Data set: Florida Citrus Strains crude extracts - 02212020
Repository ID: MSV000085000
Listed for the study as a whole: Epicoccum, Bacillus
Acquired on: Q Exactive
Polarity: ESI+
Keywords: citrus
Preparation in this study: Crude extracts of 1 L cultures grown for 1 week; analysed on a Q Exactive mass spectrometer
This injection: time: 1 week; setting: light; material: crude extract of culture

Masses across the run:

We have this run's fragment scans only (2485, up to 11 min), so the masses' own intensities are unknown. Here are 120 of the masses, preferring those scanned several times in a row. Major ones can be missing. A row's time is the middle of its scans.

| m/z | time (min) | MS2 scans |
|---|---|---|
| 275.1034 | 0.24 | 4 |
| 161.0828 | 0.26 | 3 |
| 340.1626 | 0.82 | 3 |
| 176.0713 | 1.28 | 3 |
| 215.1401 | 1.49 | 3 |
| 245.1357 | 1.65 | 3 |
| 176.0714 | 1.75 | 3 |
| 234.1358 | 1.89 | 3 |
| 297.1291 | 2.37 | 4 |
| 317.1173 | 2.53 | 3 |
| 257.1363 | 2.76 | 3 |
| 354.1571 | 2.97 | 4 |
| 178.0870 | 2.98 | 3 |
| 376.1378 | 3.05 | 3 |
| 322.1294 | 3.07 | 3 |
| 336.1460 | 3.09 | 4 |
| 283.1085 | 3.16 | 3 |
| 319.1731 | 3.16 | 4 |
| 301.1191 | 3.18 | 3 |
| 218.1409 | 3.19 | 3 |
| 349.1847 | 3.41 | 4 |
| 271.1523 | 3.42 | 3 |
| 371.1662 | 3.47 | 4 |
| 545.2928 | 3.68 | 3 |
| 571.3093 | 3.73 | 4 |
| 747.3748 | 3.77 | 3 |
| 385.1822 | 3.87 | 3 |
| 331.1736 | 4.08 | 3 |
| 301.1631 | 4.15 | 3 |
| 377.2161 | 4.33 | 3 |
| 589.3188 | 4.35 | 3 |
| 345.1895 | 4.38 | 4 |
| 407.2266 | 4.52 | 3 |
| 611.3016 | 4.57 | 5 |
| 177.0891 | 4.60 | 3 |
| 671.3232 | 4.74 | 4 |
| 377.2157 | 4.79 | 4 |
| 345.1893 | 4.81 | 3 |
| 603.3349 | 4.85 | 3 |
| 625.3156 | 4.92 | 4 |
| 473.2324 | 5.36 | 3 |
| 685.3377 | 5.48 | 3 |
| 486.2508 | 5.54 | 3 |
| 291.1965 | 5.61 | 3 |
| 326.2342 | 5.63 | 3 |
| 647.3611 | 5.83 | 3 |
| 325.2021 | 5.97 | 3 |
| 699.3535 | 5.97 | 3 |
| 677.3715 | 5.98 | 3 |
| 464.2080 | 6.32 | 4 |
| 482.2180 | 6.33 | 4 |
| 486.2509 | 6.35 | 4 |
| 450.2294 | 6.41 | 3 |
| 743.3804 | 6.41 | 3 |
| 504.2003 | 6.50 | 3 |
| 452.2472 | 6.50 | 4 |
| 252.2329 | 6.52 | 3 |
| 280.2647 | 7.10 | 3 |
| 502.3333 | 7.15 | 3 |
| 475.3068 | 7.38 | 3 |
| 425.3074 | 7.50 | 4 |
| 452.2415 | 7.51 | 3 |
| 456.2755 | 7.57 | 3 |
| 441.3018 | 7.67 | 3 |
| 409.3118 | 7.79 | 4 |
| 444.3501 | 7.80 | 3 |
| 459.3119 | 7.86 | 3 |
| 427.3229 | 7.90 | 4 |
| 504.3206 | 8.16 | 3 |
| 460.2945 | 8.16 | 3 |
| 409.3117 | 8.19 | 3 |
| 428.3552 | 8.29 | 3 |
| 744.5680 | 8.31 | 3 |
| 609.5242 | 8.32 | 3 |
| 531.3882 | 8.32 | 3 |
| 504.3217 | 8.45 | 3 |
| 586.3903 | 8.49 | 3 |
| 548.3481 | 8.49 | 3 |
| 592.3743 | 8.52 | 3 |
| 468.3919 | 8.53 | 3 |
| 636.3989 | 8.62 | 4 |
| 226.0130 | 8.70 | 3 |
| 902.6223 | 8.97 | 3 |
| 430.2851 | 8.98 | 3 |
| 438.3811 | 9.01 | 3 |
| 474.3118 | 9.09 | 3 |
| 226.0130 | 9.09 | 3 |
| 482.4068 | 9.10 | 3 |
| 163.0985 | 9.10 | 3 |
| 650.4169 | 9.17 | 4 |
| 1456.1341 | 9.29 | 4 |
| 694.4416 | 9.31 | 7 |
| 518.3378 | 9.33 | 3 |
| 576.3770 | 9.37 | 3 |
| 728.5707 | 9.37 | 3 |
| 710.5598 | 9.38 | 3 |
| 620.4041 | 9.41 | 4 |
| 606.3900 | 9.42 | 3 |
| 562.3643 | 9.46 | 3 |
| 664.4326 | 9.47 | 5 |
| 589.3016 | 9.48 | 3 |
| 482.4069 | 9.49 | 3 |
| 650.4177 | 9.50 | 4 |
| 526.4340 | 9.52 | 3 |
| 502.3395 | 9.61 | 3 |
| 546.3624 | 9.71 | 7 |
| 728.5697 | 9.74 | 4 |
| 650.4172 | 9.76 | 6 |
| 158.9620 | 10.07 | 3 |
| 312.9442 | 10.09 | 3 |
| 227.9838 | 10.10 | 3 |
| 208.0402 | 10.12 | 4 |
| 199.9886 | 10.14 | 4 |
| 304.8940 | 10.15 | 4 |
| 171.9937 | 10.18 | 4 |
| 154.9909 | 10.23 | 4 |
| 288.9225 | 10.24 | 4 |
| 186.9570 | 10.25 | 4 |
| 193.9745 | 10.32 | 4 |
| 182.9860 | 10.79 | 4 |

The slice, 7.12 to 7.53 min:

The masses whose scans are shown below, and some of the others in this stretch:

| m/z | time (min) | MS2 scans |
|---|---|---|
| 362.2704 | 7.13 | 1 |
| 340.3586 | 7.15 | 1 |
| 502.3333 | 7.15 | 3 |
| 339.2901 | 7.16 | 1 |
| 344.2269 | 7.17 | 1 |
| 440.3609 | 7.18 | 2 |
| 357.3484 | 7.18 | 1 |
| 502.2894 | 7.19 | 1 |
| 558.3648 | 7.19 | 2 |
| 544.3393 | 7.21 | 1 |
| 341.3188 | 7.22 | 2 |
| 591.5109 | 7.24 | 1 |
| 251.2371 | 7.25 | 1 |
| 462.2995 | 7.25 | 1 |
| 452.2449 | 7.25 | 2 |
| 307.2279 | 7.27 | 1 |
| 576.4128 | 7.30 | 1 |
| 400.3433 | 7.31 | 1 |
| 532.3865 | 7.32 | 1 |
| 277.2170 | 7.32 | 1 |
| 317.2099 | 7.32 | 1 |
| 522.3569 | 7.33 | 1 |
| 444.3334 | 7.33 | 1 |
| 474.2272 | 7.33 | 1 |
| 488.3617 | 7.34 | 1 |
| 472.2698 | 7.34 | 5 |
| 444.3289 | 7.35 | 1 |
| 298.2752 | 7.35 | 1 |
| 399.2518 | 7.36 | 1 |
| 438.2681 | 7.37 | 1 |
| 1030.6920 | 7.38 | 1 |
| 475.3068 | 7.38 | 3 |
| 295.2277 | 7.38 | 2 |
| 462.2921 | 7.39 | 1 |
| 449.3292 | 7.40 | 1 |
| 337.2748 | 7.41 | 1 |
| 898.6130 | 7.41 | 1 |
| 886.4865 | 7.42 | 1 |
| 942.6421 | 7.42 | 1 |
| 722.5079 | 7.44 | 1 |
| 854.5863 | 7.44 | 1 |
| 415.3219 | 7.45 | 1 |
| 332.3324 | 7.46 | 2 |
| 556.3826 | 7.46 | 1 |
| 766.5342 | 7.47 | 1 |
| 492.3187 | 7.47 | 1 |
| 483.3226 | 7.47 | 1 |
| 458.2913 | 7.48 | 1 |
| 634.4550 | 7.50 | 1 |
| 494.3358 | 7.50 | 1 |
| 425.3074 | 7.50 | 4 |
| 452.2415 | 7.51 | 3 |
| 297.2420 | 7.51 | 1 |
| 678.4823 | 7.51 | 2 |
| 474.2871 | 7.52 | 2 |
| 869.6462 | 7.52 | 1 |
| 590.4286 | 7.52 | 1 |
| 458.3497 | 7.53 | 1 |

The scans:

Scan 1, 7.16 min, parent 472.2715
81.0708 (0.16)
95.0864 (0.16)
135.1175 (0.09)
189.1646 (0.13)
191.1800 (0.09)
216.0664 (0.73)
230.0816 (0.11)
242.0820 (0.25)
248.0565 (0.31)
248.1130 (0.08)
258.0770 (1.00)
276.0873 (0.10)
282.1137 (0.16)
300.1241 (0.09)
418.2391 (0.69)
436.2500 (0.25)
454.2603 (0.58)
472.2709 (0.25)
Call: Ion formula C27H38NO6+; adduct and structure open. Estimated probability 1.00.
Peak assignments: 81.0708 = C6H9+; 95.0864 = C7H11+; 135.1175 = C10H15+; 189.1646 = C14H21+; 191.1800 = C14H23+; 216.0664 = C12H10NO3+; 230.0816 = C13H12NO3+; 242.0820 = C14H12NO3+; 248.0565 = C12H10NO5+; 258.0770 = C14H12NO4+; 276.0873 = C14H14NO5+; 282.1137 = C17H16NO3+; 300.1241 = C17H18NO4+; 418.2391 = C27H32NO3+ loss of 3 H2O; 436.2500 = C27H34NO4+ loss of 2 H2O; 454.2603 = C27H36NO5+ loss of H2O; 472.2709 = C27H38NO6+ (precursor)

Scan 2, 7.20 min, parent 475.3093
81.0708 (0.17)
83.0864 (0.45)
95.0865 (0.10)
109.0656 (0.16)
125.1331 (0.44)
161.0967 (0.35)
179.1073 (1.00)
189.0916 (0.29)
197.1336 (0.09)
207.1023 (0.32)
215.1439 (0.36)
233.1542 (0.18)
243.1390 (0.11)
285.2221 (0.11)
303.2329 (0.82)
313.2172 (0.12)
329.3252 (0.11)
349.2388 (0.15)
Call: Tentative composition C28H43O6+. Estimated probability 0.80.
Peak assignments: 81.0708 = C6H9+; 83.0864 = C6H11+; 95.0865 = C7H11+; 109.0656 = C7H9O+; 125.1331 = C9H17+; 161.0967 = C11H13O+; 179.1073 = C11H15O2+; 189.0916 = C12H13O2+; 197.1336 = C15H17+; 207.1023 = C12H15O3+; 215.1439 = C15H19O+; 233.1542 = C15H21O2+; 243.1390 = C16H19O2+; 285.2221 = C20H29O+; 303.2329 = C20H31O2+; 313.2172 = C21H29O2+; 349.2388 = C21H33O4+

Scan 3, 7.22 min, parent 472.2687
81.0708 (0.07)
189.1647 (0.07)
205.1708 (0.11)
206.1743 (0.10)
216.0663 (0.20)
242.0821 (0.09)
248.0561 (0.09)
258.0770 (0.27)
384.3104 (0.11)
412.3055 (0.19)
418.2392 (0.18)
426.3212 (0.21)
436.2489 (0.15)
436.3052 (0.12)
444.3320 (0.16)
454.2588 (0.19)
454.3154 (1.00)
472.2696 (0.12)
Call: Ion formula C27H38NO6+; adduct and structure open. This scan alone may not settle the call. Much of the strong signal is not assigned to this ion.

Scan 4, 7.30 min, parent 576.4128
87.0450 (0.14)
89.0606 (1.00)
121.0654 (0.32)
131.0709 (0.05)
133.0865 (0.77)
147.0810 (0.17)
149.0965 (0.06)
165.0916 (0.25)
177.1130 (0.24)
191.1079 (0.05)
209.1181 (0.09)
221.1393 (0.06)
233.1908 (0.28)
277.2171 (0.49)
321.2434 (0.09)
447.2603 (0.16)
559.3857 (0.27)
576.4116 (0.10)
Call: [M+NH4]+ of C30H54O9; best candidate, uncertain: Anapoe-X-114, CC(C)(C)CC(C)(C)c1ccc(OCCOCCOCCOCCOCCOCCOCCOCCO)cc1. Estimated probability 0.53.
Peak assignments: 87.0450 = C4H7O2+; 89.0606 = C4H9O2+; 121.0654 = C8H9O+; 131.0709 = C6H11O3+; 133.0865 = C6H13O3+; 147.0810 = C10H11O+; 149.0965 = C10H13O+; 165.0916 = C10H13O2+; 177.1130 = C8H17O4+; 191.1079 = C12H15O2+; 209.1181 = C12H17O3+; 221.1393 = C10H21O5+; 233.1908 = C16H25O+; 277.2171 = C18H29O2+; 447.2603 = C22H39O9+; 559.3857 = C30H55O9+ loss of NH3; 576.4116 = C30H58NO9+ (precursor)
Structure candidates for C30H54O9 [M+NH4]+, most likely first: Anapoe-X-114, CC(C)(C)CC(C)(C)c1ccc(OCCOCCOCCOCCOCCOCCOCCOCCO)cc1 0.53; CCCCCCCCc1ccc(OCCOCCOCCOCCOCCOCCOCCOCCO)cc1 0.11; none of these 0.36

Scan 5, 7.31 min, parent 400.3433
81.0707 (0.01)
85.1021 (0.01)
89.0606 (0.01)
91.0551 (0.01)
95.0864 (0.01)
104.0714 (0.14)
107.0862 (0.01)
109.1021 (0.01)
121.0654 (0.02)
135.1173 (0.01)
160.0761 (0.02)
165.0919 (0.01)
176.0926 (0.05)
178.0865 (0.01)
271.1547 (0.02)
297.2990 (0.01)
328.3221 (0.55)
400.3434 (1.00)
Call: Ion formula C23H46NO4+; adduct and structure open. Estimated probability 0.99.
Peak assignments: 104.0714 = C4H10NO2+; 176.0926 = C7H14NO4+; 328.3221 = C20H42NO2+ loss of C3H4O2; 400.3434 = C23H46NO4+ (precursor)

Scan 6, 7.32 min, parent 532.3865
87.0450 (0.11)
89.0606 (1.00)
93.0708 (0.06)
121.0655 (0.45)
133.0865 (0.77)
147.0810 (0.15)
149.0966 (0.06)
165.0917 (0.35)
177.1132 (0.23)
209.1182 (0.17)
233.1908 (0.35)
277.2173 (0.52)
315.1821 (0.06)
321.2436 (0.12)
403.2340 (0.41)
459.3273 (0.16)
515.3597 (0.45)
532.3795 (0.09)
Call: [M+NH4]+ of C28H50O8, probably CC(C)(C)CC(C)(C)c1ccc(OCCOCCOCCOCCOCCOCCOCCO)cc1. Estimated probability 0.78. Class: Benzene and substituted derivatives.
Peak assignments: 87.0450 = C4H7O2+; 93.0708 = C7H9+; 121.0655 = C8H9O+; 147.0810 = C10H11O+; 149.0966 = C10H13O+; 165.0917 = C10H13O2+; 209.1182 = C12H17O3+; 233.1908 = C16H25O+ (piece *CCOc1ccc(C(C)(C)CC(C)(C)C)cc1); 277.2173 = C18H29O2+ (piece *CCOCCOc1ccc(C(C)(C)CC(C)(C)C)cc1); 315.1821 = C16H27O6+; 403.2340 = C20H35O8+ (piece *c1ccc(OCCOCCOCCOCCOCCOCCOCCO)cc1); 515.3597 = C28H51O8+ loss of NH3
Structure candidates for C28H50O8 [M+NH4]+, most likely first: CC(C)(C)CC(C)(C)c1ccc(OCCOCCOCCOCCOCCOCCOCCO)cc1 0.78; none of these 0.22

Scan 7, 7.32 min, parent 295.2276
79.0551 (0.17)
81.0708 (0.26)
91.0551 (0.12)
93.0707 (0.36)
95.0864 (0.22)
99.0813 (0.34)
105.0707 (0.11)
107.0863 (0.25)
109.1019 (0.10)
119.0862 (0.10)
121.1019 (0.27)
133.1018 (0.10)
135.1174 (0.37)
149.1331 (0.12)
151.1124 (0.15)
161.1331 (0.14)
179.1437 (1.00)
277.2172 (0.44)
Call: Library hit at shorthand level: FA 18:3;O | C18H30O3 | [M+H]+. Belongs to fatty acid.
Peak assignments: 79.0551 = C6H7+; 81.0708 = C6H9+; 91.0551 = C7H7+; 93.0707 = C7H9+; 95.0864 = C7H11+; 99.0813 = C6H11O+; 105.0707 = C8H9+; 107.0863 = C8H11+; 109.1019 = C8H13+; 119.0862 = C9H11+; 121.1019 = C9H13+; 133.1018 = C10H13+; 135.1174 = C10H15+; 149.1331 = C11H17+; 151.1124 = C10H15O+; 161.1331 = C12H17+; 179.1437 = C12H19O+; 277.2172 = C18H29O2+ loss of H2O

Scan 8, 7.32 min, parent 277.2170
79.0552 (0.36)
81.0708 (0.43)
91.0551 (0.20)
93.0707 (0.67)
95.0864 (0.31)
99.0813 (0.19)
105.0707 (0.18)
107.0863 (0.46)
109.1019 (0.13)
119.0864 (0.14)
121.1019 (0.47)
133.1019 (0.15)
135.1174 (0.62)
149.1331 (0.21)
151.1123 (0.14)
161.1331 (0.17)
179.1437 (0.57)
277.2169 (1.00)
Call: Appears at about the same time as scan 7, and the two masses fit one molecule, C18H30O3, as [M+H]+ there and [M+H-H2O]+ here. The ion is then C18H29O2+.
Peak assignments: 79.0552 = C6H7+; 81.0708 = C6H9+; 91.0551 = C7H7+; 93.0707 = C7H9+; 95.0864 = C7H11+; 99.0813 = C6H11O+; 105.0707 = C8H9+; 107.0863 = C8H11+; 109.1019 = C8H13+; 119.0864 = C9H11+; 121.1019 = C9H13+; 133.1019 = C10H13+; 135.1174 = C10H15+; 149.1331 = C11H17+; 151.1123 = C10H15O+; 161.1331 = C12H17+; 179.1437 = C12H19O+ loss of C6H10O; 277.2169 = C18H29O2+ (precursor)

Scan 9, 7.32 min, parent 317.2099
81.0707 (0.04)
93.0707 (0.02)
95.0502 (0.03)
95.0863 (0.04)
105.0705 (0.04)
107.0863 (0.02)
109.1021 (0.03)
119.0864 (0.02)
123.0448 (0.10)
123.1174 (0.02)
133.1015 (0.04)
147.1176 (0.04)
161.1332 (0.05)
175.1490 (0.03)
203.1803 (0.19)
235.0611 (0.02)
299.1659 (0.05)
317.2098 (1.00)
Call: Appears at about the same time as scan 7, and together they fit one molecule, C18H30O3, as [M+H]+ there and [M+Na]+ here. The ion is then C18H30NaO3+.
Peak assignments: 81.0707 = C6H9+; 93.0707 = C7H9+; 95.0502 = C6H7O+; 95.0863 = C7H11+; 105.0705 = C8H9+; 107.0863 = C8H11+; 109.1021 = C8H13+; 119.0864 = C9H11+; 123.0448 = C7H7O2+; 123.1174 = C9H15+; 133.1015 = C10H13+; 147.1176 = C11H15+; 161.1332 = C12H17+; 175.1490 = C13H19+; 203.1803 = C15H23+; 317.2098 = C18H30NaO3+ (precursor)

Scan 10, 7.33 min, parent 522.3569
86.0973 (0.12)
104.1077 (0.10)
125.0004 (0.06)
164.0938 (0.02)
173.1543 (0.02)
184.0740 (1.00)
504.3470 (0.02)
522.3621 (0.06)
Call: LPC 18:1, C26H52NO7P, [M+H]+; lysophosphatidylcholine by its class-specific fragments.
Peak assignments: 86.0973 = C5H12N+; 104.1077 = C5H14NO+; 125.0004 = C2H6O4P+; 184.0740 = C5H15NO4P+; 522.3621 = C26H53NO7P+ (precursor)

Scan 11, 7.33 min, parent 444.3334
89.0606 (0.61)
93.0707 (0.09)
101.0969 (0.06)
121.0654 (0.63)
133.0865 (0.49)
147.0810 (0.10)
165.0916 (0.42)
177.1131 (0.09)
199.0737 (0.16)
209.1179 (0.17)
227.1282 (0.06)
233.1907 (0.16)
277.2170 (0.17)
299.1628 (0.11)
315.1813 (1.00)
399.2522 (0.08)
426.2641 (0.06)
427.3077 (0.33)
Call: [M+NH4]+ of C24H42O6, probably CC(C)(C)CC(C)(C)c1ccc(OCCOCCOCCOCCOCCO)cc1. Estimated probability 0.75. Class: Benzene and substituted derivatives.
Peak assignments: 93.0707 = C7H9+; 101.0969 = C6H13O+; 121.0654 = C8H9O+; 147.0810 = C10H11O+; 165.0916 = C10H13O2+; 209.1179 = C12H17O3+; 227.1282 = C12H19O4+; 233.1907 = C16H25O+ (piece *CCOc1ccc(C(C)(C)CC(C)(C)C)cc1); 315.1813 = C16H27O6+ (piece *c1ccc(OCCOCCOCCOCCOCCO)cc1); 427.3077 = C24H43O6+ loss of NH3
Structure candidates for C24H42O6 [M+NH4]+, most likely first: CC(C)(C)CC(C)(C)c1ccc(OCCOCCOCCOCCOCCO)cc1 0.75; none of these 0.25

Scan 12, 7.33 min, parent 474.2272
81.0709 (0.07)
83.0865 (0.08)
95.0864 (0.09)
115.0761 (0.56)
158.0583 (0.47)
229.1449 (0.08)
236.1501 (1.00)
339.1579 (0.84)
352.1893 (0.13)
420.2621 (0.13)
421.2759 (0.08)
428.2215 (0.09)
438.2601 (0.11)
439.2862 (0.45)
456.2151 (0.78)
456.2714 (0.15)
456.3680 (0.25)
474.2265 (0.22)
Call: Ion formula C27H33NNaO5+; adduct and structure open. Another ion of the same compound would help confirm this. Estimated probability 0.96.
Peak assignments: 81.0709 = C6H9+; 83.0865 = C6H11+; 95.0864 = C7H11+; 115.0761 = C6H11O2+; 158.0583 = C8H9NNaO+; 229.1449 = C12H21O4+; 236.1501 = C10H22NO5+; 339.1579 = C19H24NaO4+; 352.1893 = C20H27NNaO3+; 428.2215 = C26H31NNaO3+ loss of CH2O2; 474.2265 = C27H33NNaO5+ (precursor)

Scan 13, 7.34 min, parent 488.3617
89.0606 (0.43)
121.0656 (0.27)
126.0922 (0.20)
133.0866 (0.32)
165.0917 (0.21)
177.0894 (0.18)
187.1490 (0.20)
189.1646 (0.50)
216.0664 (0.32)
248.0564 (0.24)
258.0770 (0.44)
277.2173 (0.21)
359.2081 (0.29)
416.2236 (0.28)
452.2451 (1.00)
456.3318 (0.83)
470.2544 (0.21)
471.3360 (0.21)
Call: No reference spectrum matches. No formula scored well. Losses from the precursor: NH3 to 471.3360. By mass alone: 133.0866 C6H13O3+, 126.0922 C7H12NO+, 121.0656 C8H9O+, 89.0606 C4H9O2+. Often a marker: 133.0866 (polyethylene glycol unit), 89.0606 (polyethylene glycol unit); isomers are possible.

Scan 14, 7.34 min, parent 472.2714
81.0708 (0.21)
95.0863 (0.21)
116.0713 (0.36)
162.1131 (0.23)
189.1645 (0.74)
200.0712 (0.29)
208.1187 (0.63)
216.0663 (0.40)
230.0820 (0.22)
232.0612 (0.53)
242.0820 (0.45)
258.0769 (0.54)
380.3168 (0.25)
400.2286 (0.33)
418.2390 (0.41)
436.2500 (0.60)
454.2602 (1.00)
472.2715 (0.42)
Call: Ion formula C27H38NO6+; adduct and structure open. Estimated probability 0.97.
Peak assignments: 81.0708 = C6H9+; 95.0863 = C7H11+; 116.0713 = C5H10NO2+; 162.1131 = C7H16NO3+; 189.1645 = C14H21+; 200.0712 = C12H10NO2+; 208.1187 = C8H18NO5+; 216.0663 = C12H10NO3+; 230.0820 = C13H12NO3+; 232.0612 = C12H10NO4+; 242.0820 = C14H12NO3+; 258.0769 = C14H12NO4+; 400.2286 = C27H30NO2+; 418.2390 = C27H32NO3+ loss of 3 H2O; 436.2500 = C27H34NO4+ loss of 2 H2O; 454.2602 = C27H36NO5+ loss of H2O; 472.2715 = C27H38NO6+ (precursor)

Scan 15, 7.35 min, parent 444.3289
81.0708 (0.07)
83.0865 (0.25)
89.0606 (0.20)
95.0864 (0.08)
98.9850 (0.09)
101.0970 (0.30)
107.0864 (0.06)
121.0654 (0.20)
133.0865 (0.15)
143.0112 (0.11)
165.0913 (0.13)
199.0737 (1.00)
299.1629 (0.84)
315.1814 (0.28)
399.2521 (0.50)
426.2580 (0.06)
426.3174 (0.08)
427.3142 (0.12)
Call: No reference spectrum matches. No formula scored well. By mass alone: 133.0865 C6H13O3+, 121.0654 C8H9O+, 107.0864 C8H11+, 101.0970 C6H13O+, 95.0864 C7H11+, 89.0606 C4H9O2+, 83.0865 C6H11+, 81.0708 C6H9+. Often a marker: 89.0606 (polyethylene glycol unit); isomers are possible.

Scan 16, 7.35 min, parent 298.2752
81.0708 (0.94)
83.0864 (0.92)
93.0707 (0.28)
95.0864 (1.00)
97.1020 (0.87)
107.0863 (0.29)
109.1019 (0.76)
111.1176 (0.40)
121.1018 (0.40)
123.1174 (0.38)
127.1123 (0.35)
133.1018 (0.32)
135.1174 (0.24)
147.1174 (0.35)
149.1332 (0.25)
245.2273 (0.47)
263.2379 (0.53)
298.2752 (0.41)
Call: Ion formula C18H36NO2+; adduct and structure open. Estimated probability 1.00. Class: Fatty Acyls.
Peak assignments: 81.0708 = C6H9+; 83.0864 = C6H11+; 93.0707 = C7H9+; 95.0864 = C7H11+; 97.1020 = C7H13+; 107.0863 = C8H11+; 109.1019 = C8H13+; 111.1176 = C8H15+; 121.1018 = C9H13+; 123.1174 = C9H15+; 127.1123 = C8H15O+; 133.1018 = C10H13+; 135.1174 = C10H15+; 147.1174 = C11H15+; 149.1332 = C11H17+; 245.2273 = C18H29+ loss of 2 H2O + NH3; 263.2379 = C18H31O+ loss of H2O + NH3; 298.2752 = C18H36NO2+ (precursor)

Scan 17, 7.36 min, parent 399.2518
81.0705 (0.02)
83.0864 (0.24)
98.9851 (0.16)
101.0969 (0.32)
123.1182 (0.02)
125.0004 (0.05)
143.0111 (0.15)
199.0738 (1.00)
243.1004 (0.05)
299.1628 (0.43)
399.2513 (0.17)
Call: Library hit: Tri(butoxyethyl)phosphate; C18H39O7P; [M+H]+; CCCCOCCOP(=O)(OCCOCCCC)OCCOCCCC. (Organic phosphoric acids and derivatives).
Peak assignments: 83.0864 = C6H11+; 98.9851 = H4O4P+; 101.0969 = C6H13O+ (piece *CCOCCCC); 125.0004 = C2H6O4P+; 143.0111 = C2H8O5P+; 199.0738 = C6H16O5P+; 243.1004 = C8H20O6P+; 299.1628 = C12H28O6P+ (piece *OP(=O)(OCCOCCCC)OCCOCCCC); 399.2513 = C18H40O7P+ (precursor)

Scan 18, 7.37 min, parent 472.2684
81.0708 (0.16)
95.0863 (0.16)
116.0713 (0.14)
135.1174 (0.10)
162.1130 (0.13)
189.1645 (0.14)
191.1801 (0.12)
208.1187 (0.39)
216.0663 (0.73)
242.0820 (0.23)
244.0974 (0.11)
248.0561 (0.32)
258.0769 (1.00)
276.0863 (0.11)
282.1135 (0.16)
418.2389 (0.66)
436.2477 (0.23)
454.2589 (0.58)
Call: C27H38NO6+; most likely C27H37NO6 as [M+H]+. No structure assigned. Estimated probability 0.96.
Peak assignments: 81.0708 = C6H9+; 95.0863 = C7H11+; 116.0713 = C5H10NO2+; 135.1174 = C10H15+; 162.1130 = C7H16NO3+; 189.1645 = C14H21+; 191.1801 = C14H23+; 208.1187 = C8H18NO5+; 216.0663 = C12H10NO3+; 242.0820 = C14H12NO3+; 244.0974 = C14H14NO3+; 248.0561 = C12H10NO5+; 258.0769 = C14H12NO4+; 282.1135 = C17H16NO3+; 418.2389 = C27H32NO3+ loss of 3 H2O

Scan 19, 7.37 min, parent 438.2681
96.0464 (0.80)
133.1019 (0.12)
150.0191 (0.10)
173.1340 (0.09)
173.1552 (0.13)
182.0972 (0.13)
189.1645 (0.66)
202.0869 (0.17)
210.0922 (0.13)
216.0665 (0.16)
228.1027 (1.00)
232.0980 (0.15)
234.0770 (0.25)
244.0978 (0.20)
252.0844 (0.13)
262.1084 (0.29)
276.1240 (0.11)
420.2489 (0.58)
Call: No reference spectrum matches. No formula scored well. By mass alone: 173.1552 C10H21O2+, 173.1340 C13H17+, 133.1019 C10H13+.

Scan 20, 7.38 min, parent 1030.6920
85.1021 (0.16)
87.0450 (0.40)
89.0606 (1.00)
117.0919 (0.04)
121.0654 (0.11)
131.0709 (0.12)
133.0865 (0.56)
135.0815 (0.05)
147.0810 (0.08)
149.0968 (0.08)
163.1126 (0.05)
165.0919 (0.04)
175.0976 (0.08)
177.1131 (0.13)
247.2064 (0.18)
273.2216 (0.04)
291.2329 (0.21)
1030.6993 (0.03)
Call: [M+NH4]+ of C51H96O19, probably CCCCCCCCCc1ccc(OCCOCCOCCOCCOCCOCCOCCOCCOCCOCCOCCOCCOCCOCCOCCOCCOCCOCCO)cc1. Estimated probability 0.74.
Peak assignments: 85.1021 = C6H13+ (piece *CCCCCC); 87.0450 = C4H7O2+; 89.0606 = C4H9O2+ (piece *CCOCCO); 117.0919 = C6H13O2+; 121.0654 = C8H9O+; 131.0709 = C6H11O3+; 133.0865 = C6H13O3+ (piece *CCOCCOCCO); 135.0815 = C9H11O+; 147.0810 = C10H11O+; 149.0968 = C10H13O+; 163.1126 = C11H15O+; 165.0919 = C10H13O2+; 175.0976 = C8H15O4+; 177.1131 = C8H17O4+ (piece *CCOCCOCCOCCO); 247.2064 = C17H27O+ (piece *CCOc1ccc(CCCCCCCCC)cc1); 291.2329 = C19H31O2+ (piece *CCOCCOc1ccc(CCCCCCCCC)cc1); 1030.6993 = C51H100NO19+ (precursor)
Structure candidates for C51H96O19 [M+NH4]+, most likely first: CCCCCCCCCc1ccc(OCCOCCOCCOCCOCCOCCOCCOCCOCCOCCOCCOCCOCCOCCOCCOCCOCCOCCO)cc1 0.74; none of these 0.26

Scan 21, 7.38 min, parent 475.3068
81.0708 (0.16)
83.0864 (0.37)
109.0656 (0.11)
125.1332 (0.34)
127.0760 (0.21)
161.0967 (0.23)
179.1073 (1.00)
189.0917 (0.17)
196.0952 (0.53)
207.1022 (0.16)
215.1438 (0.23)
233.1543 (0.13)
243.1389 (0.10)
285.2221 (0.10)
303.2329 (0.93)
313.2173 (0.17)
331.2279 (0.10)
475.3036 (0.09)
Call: Ion formula C28H43O6+; adduct and structure open. Estimated probability 0.94. Class: Prenol lipids.
Peak assignments: 81.0708 = C6H9+; 83.0864 = C6H11+; 109.0656 = C7H9O+; 125.1332 = C9H17+; 127.0760 = C7H11O2+; 161.0967 = C11H13O+; 179.1073 = C11H15O2+; 189.0917 = C12H13O2+; 207.1022 = C12H15O3+; 215.1438 = C15H19O+; 233.1543 = C15H21O2+; 243.1389 = C16H19O2+; 285.2221 = C20H29O+; 303.2329 = C20H31O2+; 313.2173 = C21H29O2+; 331.2279 = C21H31O3+; 475.3036 = C28H43O6+ (precursor)

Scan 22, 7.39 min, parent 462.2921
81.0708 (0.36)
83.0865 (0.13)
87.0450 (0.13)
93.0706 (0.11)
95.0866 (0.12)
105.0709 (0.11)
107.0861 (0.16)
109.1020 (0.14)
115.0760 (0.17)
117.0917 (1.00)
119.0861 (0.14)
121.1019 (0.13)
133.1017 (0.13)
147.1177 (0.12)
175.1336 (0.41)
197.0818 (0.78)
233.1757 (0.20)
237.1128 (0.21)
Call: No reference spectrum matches. No formula scored well. By mass alone: 147.1177 C11H15+, 133.1017 C10H13+, 121.1019 C9H13+, 119.0861 C9H11+, 117.0917 C6H13O2+, 115.0760 C6H11O2+, 109.1020 C8H13+, 107.0861 C8H11+, 105.0709 C8H9+, 95.0866 C7H11+, 93.0706 C7H9+, 87.0450 C4H7O2+, 83.0865 C6H11+, 81.0708 C6H9+.

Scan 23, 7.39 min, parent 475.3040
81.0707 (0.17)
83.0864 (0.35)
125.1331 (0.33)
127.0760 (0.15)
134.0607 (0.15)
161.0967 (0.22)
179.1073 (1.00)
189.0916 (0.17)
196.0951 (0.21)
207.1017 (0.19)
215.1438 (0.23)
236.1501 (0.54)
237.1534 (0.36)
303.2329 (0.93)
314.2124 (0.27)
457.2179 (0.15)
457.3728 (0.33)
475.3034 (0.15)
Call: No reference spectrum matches. No formula scored well. By mass alone: 127.0760 C7H11O2+, 125.1331 C9H17+, 83.0864 C6H11+, 81.0707 C6H9+.

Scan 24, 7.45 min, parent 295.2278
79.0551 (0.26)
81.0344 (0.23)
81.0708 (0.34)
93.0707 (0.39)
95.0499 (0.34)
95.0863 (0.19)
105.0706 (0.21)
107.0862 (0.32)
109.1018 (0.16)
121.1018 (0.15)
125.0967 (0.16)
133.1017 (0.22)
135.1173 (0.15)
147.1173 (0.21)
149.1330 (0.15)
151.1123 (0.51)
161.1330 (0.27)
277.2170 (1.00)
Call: Tentatively the lipid FA 18:3;O (C18H30O3, [M+H]+). Estimated probability 0.55.
Peak assignments: 79.0551 = C6H7+; 81.0344 = C5H5O+; 81.0708 = C6H9+; 93.0707 = C7H9+; 95.0499 = C6H7O+; 95.0863 = C7H11+; 105.0706 = C8H9+; 107.0862 = C8H11+; 109.1018 = C8H13+; 121.1018 = C9H13+; 125.0967 = C8H13O+; 133.1017 = C10H13+; 135.1173 = C10H15+; 147.1173 = C11H15+; 149.1330 = C11H17+; 151.1123 = C10H15O+; 161.1330 = C12H17+; 277.2170 = C18H29O2+ loss of H2O

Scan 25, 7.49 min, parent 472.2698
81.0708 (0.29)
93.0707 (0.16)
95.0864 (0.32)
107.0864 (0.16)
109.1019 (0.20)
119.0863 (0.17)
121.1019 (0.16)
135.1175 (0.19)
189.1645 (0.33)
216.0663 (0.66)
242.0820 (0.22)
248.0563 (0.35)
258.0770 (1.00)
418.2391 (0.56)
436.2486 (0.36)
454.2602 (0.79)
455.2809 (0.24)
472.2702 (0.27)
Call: C27H38NO6+; most likely C27H37NO6 as [M+H]+. No structure assigned. Estimated probability 0.94.
Peak assignments: 81.0708 = C6H9+; 93.0707 = C7H9+; 95.0864 = C7H11+; 107.0864 = C8H11+; 109.1019 = C8H13+; 119.0863 = C9H11+; 121.1019 = C9H13+; 135.1175 = C10H15+; 189.1645 = C14H21+; 216.0663 = C12H10NO3+; 242.0820 = C14H12NO3+; 248.0563 = C12H10NO5+; 258.0770 = C14H12NO4+; 418.2391 = C27H32NO3+ loss of 3 H2O; 454.2602 = C27H36NO5+ loss of H2O; 472.2702 = C27H38NO6+ (precursor)

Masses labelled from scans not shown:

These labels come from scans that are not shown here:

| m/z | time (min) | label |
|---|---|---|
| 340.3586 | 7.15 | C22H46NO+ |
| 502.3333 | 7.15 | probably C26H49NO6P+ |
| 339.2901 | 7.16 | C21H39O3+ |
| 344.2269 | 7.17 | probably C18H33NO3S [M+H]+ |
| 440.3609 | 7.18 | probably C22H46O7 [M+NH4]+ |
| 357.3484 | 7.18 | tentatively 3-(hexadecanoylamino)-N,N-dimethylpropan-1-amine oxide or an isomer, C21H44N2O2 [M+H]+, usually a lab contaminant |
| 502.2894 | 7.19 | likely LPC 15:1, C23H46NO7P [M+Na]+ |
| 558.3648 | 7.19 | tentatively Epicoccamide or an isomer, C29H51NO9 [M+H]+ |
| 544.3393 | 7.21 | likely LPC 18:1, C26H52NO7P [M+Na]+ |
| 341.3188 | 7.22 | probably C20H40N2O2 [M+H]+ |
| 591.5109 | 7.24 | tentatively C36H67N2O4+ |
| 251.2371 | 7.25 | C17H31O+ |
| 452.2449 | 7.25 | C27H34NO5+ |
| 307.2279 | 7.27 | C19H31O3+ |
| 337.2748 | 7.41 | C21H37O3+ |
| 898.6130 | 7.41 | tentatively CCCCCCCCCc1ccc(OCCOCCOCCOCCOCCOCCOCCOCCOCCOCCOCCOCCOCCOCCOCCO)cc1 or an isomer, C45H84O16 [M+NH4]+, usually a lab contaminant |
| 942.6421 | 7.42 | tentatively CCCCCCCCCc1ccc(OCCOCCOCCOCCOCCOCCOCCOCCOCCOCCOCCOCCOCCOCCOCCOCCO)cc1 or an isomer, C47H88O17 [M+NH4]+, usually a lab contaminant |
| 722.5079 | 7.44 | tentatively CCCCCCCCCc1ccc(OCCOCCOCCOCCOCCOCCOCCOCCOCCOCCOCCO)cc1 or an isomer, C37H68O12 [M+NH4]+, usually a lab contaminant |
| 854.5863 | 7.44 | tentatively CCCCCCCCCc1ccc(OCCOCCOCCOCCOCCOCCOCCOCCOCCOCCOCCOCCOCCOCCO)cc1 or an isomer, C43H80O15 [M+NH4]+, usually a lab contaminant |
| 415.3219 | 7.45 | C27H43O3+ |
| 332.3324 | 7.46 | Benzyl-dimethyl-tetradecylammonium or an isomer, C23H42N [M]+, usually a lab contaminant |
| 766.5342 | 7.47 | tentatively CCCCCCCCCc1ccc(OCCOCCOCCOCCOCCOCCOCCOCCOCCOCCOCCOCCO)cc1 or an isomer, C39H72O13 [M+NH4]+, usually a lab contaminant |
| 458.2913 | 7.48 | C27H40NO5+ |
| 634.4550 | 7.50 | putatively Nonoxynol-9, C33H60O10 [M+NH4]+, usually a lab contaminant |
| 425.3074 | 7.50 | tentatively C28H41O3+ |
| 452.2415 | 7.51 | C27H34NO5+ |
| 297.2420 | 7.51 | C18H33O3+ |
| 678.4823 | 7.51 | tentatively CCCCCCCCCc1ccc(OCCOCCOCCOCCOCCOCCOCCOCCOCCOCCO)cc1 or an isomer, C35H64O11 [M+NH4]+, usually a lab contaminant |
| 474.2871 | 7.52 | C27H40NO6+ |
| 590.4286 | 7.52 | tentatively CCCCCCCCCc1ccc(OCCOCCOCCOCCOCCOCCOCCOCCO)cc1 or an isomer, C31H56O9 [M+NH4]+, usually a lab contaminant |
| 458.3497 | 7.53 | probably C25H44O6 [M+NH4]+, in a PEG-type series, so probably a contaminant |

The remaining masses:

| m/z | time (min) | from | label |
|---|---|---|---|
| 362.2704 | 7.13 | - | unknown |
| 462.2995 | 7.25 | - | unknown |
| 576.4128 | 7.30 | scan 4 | tentatively Anapoe-X-114, C30H54O9 [M+NH4]+, usually a lab contaminant |
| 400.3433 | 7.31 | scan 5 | C23H46NO4+ |
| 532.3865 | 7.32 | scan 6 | likely CC(C)(C)CC(C)(C)c1ccc(OCCOCCOCCOCCOCCOCCOCCO)cc1, C28H50O8 [M+NH4]+, usually a lab contaminant |
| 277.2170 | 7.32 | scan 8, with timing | probably [M+H-H2O]+ of the molecule that gives 295.2277 (putatively FA 18:3;O) |
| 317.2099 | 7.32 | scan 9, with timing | probably [M+Na]+ of the molecule that gives 295.2277 (putatively FA 18:3;O) |
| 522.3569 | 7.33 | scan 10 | LPC 18:1, C26H52NO7P [M+H]+ |
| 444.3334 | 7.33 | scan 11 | likely CC(C)(C)CC(C)(C)c1ccc(OCCOCCOCCOCCOCCO)cc1, C24H42O6 [M+NH4]+, usually a lab contaminant |
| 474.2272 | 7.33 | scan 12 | probably C27H33NNaO5+ |
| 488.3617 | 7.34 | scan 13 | unknown |
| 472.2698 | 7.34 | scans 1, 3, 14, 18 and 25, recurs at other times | probably C27H37NO6 [M+H]+ (perhaps background, or a peak's tail) |
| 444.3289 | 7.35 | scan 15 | unknown |
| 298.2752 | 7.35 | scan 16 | C18H36NO2+ |
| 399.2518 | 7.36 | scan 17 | putatively Tri(butoxyethyl)phosphate, C18H39O7P [M+H]+, usually a lab contaminant |
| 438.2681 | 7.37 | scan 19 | unknown |
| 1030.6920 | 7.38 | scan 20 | likely CCCCCCCCCc1ccc(OCCOCCOCCOCCOCCOCCOCCOCCOCCOCCOCCOCCOCCOCCOCCOCCOCCOCCO)cc1, C51H96O19 [M+NH4]+, usually a lab contaminant |
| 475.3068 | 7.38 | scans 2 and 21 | tentatively C28H43O6+ |
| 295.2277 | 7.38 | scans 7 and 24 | putatively FA 18:3;O, C18H30O3 [M+H]+ |
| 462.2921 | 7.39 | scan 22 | unknown |
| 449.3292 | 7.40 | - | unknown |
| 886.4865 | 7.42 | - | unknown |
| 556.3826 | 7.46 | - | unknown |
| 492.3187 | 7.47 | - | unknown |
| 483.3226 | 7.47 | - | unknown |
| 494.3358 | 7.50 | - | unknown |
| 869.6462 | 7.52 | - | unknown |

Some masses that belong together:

- At 7.38 min, 3 masses probably come from one molecule, putatively FA 18:3;O (C18H30O3): 295.2277 [M+H]+, 317.2099 [M+Na]+ and 277.2170 [M+H-H2O]+.